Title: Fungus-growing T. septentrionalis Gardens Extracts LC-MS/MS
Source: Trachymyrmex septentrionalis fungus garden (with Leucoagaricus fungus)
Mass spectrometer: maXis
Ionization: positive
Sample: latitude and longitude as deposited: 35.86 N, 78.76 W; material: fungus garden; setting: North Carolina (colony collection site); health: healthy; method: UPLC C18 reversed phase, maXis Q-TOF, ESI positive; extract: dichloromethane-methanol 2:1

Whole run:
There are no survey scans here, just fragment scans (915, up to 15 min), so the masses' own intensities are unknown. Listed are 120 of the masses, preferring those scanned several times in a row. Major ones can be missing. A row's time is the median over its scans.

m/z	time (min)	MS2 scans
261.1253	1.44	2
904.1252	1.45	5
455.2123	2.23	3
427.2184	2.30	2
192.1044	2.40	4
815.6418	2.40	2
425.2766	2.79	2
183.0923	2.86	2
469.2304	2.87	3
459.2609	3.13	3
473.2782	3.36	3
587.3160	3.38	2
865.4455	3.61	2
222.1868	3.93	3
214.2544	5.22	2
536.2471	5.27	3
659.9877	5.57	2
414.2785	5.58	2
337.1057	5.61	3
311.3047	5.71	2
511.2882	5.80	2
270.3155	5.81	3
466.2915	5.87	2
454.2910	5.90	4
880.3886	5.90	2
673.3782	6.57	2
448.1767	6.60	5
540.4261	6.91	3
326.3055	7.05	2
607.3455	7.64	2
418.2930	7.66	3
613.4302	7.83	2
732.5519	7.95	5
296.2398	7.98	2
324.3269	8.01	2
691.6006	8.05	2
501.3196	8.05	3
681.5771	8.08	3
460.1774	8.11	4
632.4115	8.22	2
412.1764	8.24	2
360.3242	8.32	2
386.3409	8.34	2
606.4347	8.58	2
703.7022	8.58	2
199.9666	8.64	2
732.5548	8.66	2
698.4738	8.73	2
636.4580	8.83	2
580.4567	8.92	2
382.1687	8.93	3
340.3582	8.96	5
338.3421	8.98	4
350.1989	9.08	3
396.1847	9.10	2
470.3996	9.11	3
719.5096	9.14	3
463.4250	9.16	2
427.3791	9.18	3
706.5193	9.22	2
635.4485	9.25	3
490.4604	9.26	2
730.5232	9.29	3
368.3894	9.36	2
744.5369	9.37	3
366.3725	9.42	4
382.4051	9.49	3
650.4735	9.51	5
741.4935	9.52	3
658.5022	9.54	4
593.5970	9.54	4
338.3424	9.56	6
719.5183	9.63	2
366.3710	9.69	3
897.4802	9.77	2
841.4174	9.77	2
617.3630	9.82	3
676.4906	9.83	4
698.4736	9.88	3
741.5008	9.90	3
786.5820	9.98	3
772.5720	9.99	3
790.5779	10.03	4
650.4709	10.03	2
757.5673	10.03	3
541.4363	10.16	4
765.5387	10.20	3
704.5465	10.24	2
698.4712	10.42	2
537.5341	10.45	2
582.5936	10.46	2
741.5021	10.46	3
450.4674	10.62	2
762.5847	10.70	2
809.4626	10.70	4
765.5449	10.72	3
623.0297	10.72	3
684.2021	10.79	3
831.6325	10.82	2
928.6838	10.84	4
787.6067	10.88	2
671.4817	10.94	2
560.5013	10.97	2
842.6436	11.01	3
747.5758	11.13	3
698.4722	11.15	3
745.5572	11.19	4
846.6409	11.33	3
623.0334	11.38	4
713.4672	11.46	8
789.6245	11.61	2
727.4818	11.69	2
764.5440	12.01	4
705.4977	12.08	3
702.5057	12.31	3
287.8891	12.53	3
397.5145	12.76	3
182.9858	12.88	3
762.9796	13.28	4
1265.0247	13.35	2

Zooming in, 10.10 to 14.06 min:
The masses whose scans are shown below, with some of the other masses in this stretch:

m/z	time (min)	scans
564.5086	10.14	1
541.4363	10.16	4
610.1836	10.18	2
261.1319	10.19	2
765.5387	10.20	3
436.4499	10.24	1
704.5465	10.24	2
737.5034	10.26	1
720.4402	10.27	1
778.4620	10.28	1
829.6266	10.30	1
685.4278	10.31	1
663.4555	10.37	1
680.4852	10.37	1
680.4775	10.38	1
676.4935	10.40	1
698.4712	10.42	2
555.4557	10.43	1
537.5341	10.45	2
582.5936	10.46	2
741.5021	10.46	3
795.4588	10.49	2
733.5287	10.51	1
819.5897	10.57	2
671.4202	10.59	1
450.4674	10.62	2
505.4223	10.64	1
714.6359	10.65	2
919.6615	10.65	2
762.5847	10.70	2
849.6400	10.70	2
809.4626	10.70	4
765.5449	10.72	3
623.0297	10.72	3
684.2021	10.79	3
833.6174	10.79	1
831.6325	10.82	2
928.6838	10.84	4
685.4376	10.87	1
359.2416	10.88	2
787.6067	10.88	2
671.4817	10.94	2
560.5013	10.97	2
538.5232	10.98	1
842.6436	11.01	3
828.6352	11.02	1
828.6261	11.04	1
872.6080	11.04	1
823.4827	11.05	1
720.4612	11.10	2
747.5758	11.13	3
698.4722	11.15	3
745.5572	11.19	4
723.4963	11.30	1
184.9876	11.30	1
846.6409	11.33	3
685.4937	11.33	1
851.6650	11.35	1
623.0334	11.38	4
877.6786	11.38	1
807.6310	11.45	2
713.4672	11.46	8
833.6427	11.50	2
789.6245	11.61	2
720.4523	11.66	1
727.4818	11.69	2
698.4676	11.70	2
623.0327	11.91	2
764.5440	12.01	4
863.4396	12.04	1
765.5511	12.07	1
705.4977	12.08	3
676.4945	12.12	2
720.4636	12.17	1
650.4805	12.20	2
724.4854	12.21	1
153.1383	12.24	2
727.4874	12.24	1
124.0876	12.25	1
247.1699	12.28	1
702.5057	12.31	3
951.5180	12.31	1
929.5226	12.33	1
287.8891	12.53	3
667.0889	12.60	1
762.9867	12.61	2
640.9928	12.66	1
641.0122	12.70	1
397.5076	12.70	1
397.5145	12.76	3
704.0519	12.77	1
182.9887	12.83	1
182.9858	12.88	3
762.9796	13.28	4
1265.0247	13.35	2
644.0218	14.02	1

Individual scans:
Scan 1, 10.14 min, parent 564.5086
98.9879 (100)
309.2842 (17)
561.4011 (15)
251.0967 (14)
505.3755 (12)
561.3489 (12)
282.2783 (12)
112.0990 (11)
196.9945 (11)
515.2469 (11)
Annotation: Ranked ion formulas (unconfirmed): C32H71NO4P+ 0.12.

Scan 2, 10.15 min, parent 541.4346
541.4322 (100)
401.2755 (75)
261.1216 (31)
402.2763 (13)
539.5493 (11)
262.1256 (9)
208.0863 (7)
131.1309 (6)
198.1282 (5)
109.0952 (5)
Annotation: Best ion formula, uncertain: C30H63NaO4P+. This ion alone may not settle the call.

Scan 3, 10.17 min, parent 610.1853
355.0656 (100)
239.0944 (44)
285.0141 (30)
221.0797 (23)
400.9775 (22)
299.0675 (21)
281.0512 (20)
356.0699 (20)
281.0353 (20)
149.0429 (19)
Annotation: Reads as siloxane background ion. This scan alone may not settle the call. Estimated probability 0.93.

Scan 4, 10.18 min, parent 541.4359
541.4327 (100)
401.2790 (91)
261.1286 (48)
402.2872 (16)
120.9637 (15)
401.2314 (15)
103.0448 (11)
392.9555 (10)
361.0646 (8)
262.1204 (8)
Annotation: Best ion formula, uncertain: C30H63NaO4P+. This ion alone may not settle the call. Estimated probability 0.75.
Fragment ions:
- 401.2790: C20H43NaO4P+
- 541.4327: C30H63NaO4P+ (precursor)

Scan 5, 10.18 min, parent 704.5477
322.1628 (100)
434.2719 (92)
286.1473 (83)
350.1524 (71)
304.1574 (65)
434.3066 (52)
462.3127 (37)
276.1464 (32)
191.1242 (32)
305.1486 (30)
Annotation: Best ion formula, uncertain: C42H74NO7+. This scan alone may not settle the call.

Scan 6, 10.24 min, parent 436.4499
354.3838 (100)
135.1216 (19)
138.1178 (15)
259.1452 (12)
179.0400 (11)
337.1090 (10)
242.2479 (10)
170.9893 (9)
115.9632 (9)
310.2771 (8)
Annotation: Composition C29H58NO+; not identified further. This scan alone may not settle the call. Estimated probability 0.90.
Fragment ions:
- 242.2479: C15H32NO+

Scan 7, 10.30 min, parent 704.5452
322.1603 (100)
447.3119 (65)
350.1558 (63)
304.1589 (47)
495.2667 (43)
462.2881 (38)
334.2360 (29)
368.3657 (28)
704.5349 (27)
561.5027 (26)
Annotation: Best ion formula, uncertain: C42H74NO7+. This scan alone may not settle the call.

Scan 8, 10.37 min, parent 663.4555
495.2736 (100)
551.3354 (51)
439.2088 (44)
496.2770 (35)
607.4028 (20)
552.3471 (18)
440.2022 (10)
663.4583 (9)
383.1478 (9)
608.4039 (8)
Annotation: Composition C42H64O4P+; not identified further. This scan alone may not settle the call. Much of the strong signal is not assigned to this ion.

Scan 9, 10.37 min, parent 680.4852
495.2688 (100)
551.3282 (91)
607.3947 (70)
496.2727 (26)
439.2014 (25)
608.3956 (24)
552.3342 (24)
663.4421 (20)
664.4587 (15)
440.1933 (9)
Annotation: Likely Tris(2,4-di-tert-butylphenyl)phosphate, CC(C)(C)c1ccc(OP(=O)(Oc2ccc(C(C)(C)C)cc2C(C)(C)C)Oc2ccc(C(C)(C)C)cc2C(C)(C)C)c(C(C)(C)C)c1 (C42H63O4P, [M+NH4]+). Estimated probability 0.76. Class: Organic phosphoric acids and derivatives.
Ranked candidates for C42H63O4P [M+NH4]+:
- Tris(2,4-di-tert-butylphenyl)phosphate, CC(C)(C)c1ccc(OP(=O)(Oc2ccc(C(C)(C)C)cc2C(C)(C)C)Oc2ccc(C(C)(C)C)cc2C(C)(C)C)c(C(C)(C)C)c1, p=0.76
- not listed, p=0.24
Fragment ions:
- 439.2014: C26H32O4P+
- 495.2688: C30H40O4P+
- 551.3282: C34H48O4P+
- 607.3947: C38H56O4P+ (loss of C4H11N)
- 664.4587: C42H65O4P+•

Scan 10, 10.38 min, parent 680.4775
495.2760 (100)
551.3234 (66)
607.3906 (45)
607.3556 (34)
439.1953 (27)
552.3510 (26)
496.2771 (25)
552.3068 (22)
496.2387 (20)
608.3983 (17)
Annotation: Best ion formula, uncertain: C42H67NO4P+. This scan alone may not settle the call. Much of the strong signal is not assigned to this ion.

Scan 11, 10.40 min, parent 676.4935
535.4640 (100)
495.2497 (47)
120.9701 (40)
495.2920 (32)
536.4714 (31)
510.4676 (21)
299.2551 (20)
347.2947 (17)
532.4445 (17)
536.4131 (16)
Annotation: A weak lead: PE 31:1, C36H70NO8P, [M+H]+. Estimated probability 0.57.
Fragment ions:
- 347.2947: C23H39O2+
- 510.4676: C35H60NO+

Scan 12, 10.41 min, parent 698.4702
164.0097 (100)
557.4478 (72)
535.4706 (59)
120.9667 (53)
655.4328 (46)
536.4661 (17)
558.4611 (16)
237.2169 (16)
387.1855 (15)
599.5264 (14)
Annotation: Elutes with scan 11, and the two masses fit one molecule, C36H70NO8P, as [M+H]+ there and [M+Na]+ here. That would make the ion C36H70NNaO8P+.
Fragment ions:
- 655.4328: C34H65NaO8P+ (loss of C2H5N)

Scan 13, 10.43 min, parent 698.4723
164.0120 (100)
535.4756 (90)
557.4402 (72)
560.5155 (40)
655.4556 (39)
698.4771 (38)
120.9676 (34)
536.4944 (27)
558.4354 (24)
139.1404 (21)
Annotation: Appears at about the same time as scan 11, and together they fit one molecule, C36H70NO8P, as [M+H]+ there and [M+Na]+ here. A weak lead: PE 31:1, C36H70NO8P, [M+Na]+. Estimated probability 0.57.
Fragment ions:
- 120.9676: C2H2O4P+
- 535.4756: C34H63O4+
- 698.4771: C36H70NNaO8P+ (precursor)

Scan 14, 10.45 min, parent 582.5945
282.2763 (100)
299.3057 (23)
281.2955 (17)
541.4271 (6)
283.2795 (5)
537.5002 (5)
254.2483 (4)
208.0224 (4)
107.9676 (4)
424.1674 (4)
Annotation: Best ion formula, uncertain: C36H76N3O2+. This scan alone may not settle the call. Much of the strong signal is not assigned to this ion.

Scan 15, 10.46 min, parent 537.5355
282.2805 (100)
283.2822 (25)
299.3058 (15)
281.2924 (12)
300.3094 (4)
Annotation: Tentatively N-[2-(hexadecanoylamino)ethyl]hexadecanamide, CCCCCCCCCCCCCCCC(=O)NCCNC(=O)CCCCCCCCCCCCCCC or a related isomer (C34H68N2O2, [M+H]+). Estimated probability 0.68. Class: Fatty Acyls.
Fragment ions:
- 282.2805: C18H36NO+
- 299.3058: C18H39N2O+

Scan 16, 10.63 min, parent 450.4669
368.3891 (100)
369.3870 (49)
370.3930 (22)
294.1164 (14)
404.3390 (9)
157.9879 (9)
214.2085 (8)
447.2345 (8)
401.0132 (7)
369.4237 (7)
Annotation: Best ion formula, uncertain: C30H60NO+. This scan alone may not settle the call. Estimated probability 0.68.
Fragment ions:
- 368.3891: C24H50NO+ (loss of C6H10)

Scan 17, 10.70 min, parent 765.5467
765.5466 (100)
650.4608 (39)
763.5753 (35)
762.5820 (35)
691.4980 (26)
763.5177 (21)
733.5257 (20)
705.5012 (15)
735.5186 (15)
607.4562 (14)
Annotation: Mass differences fit CH4O to 733.5257.

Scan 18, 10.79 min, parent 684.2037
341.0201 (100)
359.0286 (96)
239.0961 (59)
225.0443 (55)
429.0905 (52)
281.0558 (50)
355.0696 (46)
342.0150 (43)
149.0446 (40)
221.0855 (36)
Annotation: Reads as siloxane background ion. Estimated probability 0.95.

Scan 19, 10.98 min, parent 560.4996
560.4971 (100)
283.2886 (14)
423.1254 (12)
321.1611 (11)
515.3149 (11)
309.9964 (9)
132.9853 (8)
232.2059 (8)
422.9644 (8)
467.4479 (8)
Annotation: Composition C34H67NNaO3+; not identified further. This ion alone may not settle the call.

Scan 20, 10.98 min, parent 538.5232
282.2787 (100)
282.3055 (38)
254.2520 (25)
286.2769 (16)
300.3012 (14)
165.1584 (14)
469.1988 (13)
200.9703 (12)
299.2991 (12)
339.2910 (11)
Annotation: Best ion formula, uncertain: C34H68NO3+. This scan alone may not settle the call. Much of the strong signal is not assigned to this ion.

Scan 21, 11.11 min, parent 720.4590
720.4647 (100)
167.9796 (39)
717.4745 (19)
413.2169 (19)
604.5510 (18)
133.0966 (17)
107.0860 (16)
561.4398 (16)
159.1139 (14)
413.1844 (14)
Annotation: Low-mass fragments fit 133.0966 C5H13N2O2+, 107.0860 C8H11+.

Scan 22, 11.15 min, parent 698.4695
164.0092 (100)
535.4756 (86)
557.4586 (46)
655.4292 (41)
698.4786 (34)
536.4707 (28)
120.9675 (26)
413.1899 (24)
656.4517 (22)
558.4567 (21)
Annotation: Likely the lipid PE 31:1 (C36H70NO8P, [M+Na]+). Estimated probability 0.75.
Fragment ions:
- 120.9675: C2H2O4P+
- 164.0092: C2H8NNaO4P+
- 535.4756: C34H63O4+
- 536.4707: C33H62NO4+
- 655.4292: C34H65NaO8P+ (loss of C2H5N)
- 698.4786: C36H70NNaO8P+ (precursor)

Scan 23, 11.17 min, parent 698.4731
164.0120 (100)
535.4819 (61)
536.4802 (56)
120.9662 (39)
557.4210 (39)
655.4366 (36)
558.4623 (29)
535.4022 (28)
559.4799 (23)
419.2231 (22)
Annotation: Likely the lipid PE 31:1 (C36H70NO8P, [M+Na]+). Estimated probability 0.74.
Fragment ions:
- 419.2231: C20H36O7P+
- 535.4819: C31H68O4P+
- 655.4366: C34H65NaO8P+ (loss of C2H5N)

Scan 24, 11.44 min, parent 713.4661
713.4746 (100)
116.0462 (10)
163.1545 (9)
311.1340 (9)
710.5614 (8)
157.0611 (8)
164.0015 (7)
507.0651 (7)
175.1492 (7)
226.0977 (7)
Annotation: Low-mass fragments fit 163.1545 C6H19N4O+.

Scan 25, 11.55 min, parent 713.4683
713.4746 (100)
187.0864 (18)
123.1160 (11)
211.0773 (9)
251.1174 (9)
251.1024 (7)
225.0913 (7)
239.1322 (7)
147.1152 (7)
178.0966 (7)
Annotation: Unassigned.

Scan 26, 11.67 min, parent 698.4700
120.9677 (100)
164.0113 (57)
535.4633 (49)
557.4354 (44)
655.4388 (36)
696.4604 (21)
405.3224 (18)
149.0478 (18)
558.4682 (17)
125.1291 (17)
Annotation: A weak lead: PE 31:1, C36H70NO8P, [M+Na]+. Estimated probability 0.57.
Fragment ions:
- 120.9677: C2H2O4P+
- 149.0478: C8H7NO2+•
- 558.4682: C32H65NO4P+

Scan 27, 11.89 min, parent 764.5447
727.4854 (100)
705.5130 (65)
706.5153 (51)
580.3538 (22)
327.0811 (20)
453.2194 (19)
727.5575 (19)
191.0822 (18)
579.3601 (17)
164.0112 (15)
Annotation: Best ion formula, uncertain: C40H79NO10P+. This scan alone may not settle the call.

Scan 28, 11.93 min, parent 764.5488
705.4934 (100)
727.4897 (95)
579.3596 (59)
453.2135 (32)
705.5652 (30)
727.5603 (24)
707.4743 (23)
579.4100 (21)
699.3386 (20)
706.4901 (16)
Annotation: Best ion formula, uncertain: C40H79NO10P+. This scan alone may not settle the call. Much of the strong signal is not assigned to this ion.

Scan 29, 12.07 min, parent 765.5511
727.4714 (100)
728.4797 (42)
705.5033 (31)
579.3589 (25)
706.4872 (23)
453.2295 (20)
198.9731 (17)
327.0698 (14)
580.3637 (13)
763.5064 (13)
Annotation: Best ion formula, uncertain: C40H79NO10P+. What was isolated is the M+1 isotope of that ion.

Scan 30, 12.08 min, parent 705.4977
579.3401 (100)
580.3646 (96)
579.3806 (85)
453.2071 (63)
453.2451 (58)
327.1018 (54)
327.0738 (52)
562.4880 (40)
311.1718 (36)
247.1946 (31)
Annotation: Best ion formula, uncertain: C45H70O4P+. This scan alone may not settle the call.

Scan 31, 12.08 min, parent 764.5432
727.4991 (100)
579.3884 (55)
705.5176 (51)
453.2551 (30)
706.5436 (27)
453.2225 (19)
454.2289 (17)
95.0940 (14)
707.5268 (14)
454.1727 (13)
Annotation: Best ion formula, uncertain: C40H79NO10P+.

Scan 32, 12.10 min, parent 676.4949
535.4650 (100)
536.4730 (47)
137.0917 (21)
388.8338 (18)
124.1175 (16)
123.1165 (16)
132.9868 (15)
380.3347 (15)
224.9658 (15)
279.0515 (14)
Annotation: A weak lead: PE 31:1, C36H70NO8P, [M+H]+. This scan alone may not settle the call. Estimated probability 0.61.
Fragment ions:
- 123.1165: C9H15+

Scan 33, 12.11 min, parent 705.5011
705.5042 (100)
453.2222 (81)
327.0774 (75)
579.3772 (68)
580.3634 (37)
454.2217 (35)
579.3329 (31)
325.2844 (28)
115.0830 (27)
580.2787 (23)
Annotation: Best ion formula, uncertain: C45H70O4P+. This scan alone may not settle the call.

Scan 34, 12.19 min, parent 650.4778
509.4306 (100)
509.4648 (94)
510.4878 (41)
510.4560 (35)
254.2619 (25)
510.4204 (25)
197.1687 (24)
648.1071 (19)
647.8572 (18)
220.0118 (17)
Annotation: Likely formula C34H68NO8P ([M+H]+, ion C34H69NO8P+).

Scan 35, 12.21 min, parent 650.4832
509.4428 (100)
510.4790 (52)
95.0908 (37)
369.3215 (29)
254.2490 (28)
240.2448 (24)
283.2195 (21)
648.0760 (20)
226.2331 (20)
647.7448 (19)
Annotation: No annotation.

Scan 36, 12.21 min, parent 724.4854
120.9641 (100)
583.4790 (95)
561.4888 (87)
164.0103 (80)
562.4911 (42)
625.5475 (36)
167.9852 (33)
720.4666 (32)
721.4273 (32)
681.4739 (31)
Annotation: Best ion formula, uncertain: C38H72NNaO8P+.

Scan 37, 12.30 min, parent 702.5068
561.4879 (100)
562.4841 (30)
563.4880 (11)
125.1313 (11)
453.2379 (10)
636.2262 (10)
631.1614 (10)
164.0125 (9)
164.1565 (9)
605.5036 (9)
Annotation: PE 33:2, C38H72NO8P, [M+H]+; phosphatidylethanolamine by its class-specific fragments. Only the total of carbons and double bonds is known.
Fragment ions:
- 125.1313: C9H17+
- 561.4879: C36H65O4+
- 562.4841: C35H64NO4+

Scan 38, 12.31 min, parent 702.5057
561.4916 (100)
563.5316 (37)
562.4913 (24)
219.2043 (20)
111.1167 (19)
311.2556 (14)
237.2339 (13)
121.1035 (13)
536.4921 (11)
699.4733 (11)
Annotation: Level 3: PE 33:2 | C38H72NO8P | [M+H]+.
Fragment ions:
- 111.1167: C8H15+
- 561.4916: C36H65O4+

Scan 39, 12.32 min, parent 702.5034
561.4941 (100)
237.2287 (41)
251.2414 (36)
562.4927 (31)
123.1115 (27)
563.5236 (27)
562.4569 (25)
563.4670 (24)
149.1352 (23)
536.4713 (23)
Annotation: phosphatidylethanolamine; PE 33:2; C38H72NO8P; [M+H]+.
Fragment ions:
- 562.4569: C31H65NO5P+
- 562.4927: C32H69NO4P+
- 563.4670: C35H63O5+

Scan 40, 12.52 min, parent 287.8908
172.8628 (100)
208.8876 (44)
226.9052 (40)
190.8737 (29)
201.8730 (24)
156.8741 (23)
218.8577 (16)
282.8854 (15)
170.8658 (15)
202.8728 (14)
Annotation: Best ion formula, uncertain: C4H5Cl2KNO5S+. This scan alone may not settle the call. Estimated probability 0.75.
Fragment ions:
- 172.8628: Cl2KO2S+
- 202.8728: CH2Cl2KO3S+ (loss of C3H3NO2)

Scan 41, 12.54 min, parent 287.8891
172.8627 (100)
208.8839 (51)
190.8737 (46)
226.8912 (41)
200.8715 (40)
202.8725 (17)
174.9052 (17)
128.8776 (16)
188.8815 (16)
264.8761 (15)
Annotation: Best ion formula, uncertain: C4H5Cl2KNO5S+. This scan alone may not settle the call.

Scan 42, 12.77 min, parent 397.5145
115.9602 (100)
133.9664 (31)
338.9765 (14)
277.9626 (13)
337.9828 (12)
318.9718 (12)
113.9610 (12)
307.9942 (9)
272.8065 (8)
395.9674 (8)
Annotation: Reads as inorganic or metal-containing ion. This scan alone may not settle the call. Estimated probability 0.72.

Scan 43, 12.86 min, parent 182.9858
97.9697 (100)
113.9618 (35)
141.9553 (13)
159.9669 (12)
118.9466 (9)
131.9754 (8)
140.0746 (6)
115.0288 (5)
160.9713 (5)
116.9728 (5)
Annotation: Reads as inorganic or metal-containing ion. Estimated probability 0.80.

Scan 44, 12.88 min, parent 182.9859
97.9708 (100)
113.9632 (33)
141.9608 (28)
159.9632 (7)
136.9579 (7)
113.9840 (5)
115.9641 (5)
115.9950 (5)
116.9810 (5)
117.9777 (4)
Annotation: Reads as inorganic or metal-containing ion. Estimated probability 0.80.

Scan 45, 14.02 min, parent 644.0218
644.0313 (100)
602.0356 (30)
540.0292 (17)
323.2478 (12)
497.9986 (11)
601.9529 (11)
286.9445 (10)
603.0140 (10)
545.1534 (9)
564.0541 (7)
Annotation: Mass differences fit HPO3 to 564.0541.

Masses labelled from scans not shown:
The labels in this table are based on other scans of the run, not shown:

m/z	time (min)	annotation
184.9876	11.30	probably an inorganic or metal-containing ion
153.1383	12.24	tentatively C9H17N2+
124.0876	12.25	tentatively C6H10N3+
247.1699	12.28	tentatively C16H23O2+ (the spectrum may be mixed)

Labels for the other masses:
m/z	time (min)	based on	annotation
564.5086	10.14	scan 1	unlabelled
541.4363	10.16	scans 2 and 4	tentatively C30H63NaO4P+
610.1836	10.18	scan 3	probably a siloxane background ion
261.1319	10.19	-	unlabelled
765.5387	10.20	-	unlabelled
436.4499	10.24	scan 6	probably C29H58NO+
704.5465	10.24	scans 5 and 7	tentatively C42H74NO7+
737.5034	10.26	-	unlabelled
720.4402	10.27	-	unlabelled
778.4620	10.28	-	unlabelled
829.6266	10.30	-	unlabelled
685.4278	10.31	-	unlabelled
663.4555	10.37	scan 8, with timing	probably [M+H]+ of the molecule that gives 680.4852 (likely Tris(2,4-di-tert-butylphenyl)phosphate), usually a lab contaminant
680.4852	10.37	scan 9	likely Tris(2,4-di-tert-butylphenyl)phosphate, C42H63O4P [M+NH4]+, usually a lab contaminant
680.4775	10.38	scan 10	tentatively C42H67NO4P+ (the spectrum may be mixed)
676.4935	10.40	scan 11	tentatively PE 31:1, C36H70NO8P [M+H]+
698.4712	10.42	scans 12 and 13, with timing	probably [M+Na]+ of the molecule that gives 676.4935 (tentatively PE 31:1)
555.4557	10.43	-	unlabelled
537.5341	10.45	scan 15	tentatively N-[2-(hexadecanoylamino)ethyl]hexadecanamide or an isomer, C34H68N2O2 [M+H]+, usually a lab contaminant
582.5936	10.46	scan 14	tentatively C36H76N3O2+ (the spectrum may be mixed)
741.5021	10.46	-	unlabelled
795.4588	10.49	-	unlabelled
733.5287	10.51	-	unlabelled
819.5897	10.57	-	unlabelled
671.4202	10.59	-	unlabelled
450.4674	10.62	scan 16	tentatively C30H60NO+
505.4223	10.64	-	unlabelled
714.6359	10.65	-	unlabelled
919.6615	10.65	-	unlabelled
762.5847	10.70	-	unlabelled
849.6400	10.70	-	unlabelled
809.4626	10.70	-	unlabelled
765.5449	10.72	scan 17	unlabelled
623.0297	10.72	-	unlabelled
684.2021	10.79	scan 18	probably a siloxane background ion
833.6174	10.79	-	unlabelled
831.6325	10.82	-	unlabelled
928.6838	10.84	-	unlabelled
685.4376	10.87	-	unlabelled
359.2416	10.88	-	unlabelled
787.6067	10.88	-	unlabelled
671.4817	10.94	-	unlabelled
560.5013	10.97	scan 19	probably C34H67NNaO3+
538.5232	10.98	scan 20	tentatively C34H68NO3+ (the spectrum may be mixed)
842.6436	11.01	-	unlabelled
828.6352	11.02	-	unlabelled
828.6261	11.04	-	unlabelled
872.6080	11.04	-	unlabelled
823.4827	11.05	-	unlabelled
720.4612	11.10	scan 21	unlabelled
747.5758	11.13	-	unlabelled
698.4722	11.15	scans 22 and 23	likely PE 31:1, C36H70NO8P [M+Na]+
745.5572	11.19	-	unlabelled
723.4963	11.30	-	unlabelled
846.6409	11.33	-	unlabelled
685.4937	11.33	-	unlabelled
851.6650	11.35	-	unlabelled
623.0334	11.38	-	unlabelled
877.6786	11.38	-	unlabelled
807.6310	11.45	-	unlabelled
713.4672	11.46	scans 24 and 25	unlabelled
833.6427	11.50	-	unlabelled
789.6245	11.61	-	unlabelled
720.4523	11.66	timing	probably [M+2Na-H]+ of the molecule that gives 698.4676 (tentatively PE 31:1)
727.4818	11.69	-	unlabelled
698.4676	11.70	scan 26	tentatively PE 31:1, C36H70NO8P [M+Na]+
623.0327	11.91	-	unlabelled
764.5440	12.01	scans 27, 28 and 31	tentatively C40H79NO10P+
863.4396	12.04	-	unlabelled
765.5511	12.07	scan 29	perhaps an isotope peak of C40H79NO10P+
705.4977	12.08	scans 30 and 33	tentatively C45H70O4P+
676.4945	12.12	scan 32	tentatively PE 31:1, C36H70NO8P [M+H]+
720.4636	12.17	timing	probably [M+2Na-H]+ of the molecule that gives 676.4945 (tentatively PE 31:1)
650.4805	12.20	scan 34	probably C34H68NO8P [M+H]+
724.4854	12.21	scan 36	tentatively C38H72NNaO8P+
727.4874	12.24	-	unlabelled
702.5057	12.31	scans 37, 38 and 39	PE 33:2, C38H72NO8P [M+H]+
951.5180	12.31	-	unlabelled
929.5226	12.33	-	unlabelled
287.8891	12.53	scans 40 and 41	tentatively C4H5Cl2KNO5S+
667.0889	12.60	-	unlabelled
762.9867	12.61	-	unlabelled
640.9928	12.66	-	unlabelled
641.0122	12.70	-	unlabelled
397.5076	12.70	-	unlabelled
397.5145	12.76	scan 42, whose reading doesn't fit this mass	unlabelled
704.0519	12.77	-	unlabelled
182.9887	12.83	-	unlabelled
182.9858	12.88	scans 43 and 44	probably an inorganic or metal-containing ion
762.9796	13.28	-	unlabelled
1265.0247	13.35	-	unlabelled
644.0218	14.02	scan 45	unlabelled

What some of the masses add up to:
- At 10.37 min, 2 masses probably come from one molecule, likely Tris(2,4-di-tert-butylphenyl)phosphate (C42H63O4P), usually a lab contaminant: 680.4852 [M+NH4]+ and 663.4555 [M+H]+.
- At 10.40 min, 2 masses probably come from one molecule, tentatively PE 31:1 (C36H70NO8P): 676.4935 [M+H]+ and 698.4712 [M+Na]+.
- At 11.70 min, 2 masses probably come from one molecule, tentatively PE 31:1 (C36H70NO8P): 698.4676 [M+Na]+ and 720.4523 [M+2Na-H]+.
- At 12.12 min, 2 masses probably come from one molecule, tentatively PE 31:1 (C36H70NO8P): 676.4945 [M+H]+ and 720.4636 [M+2Na-H]+.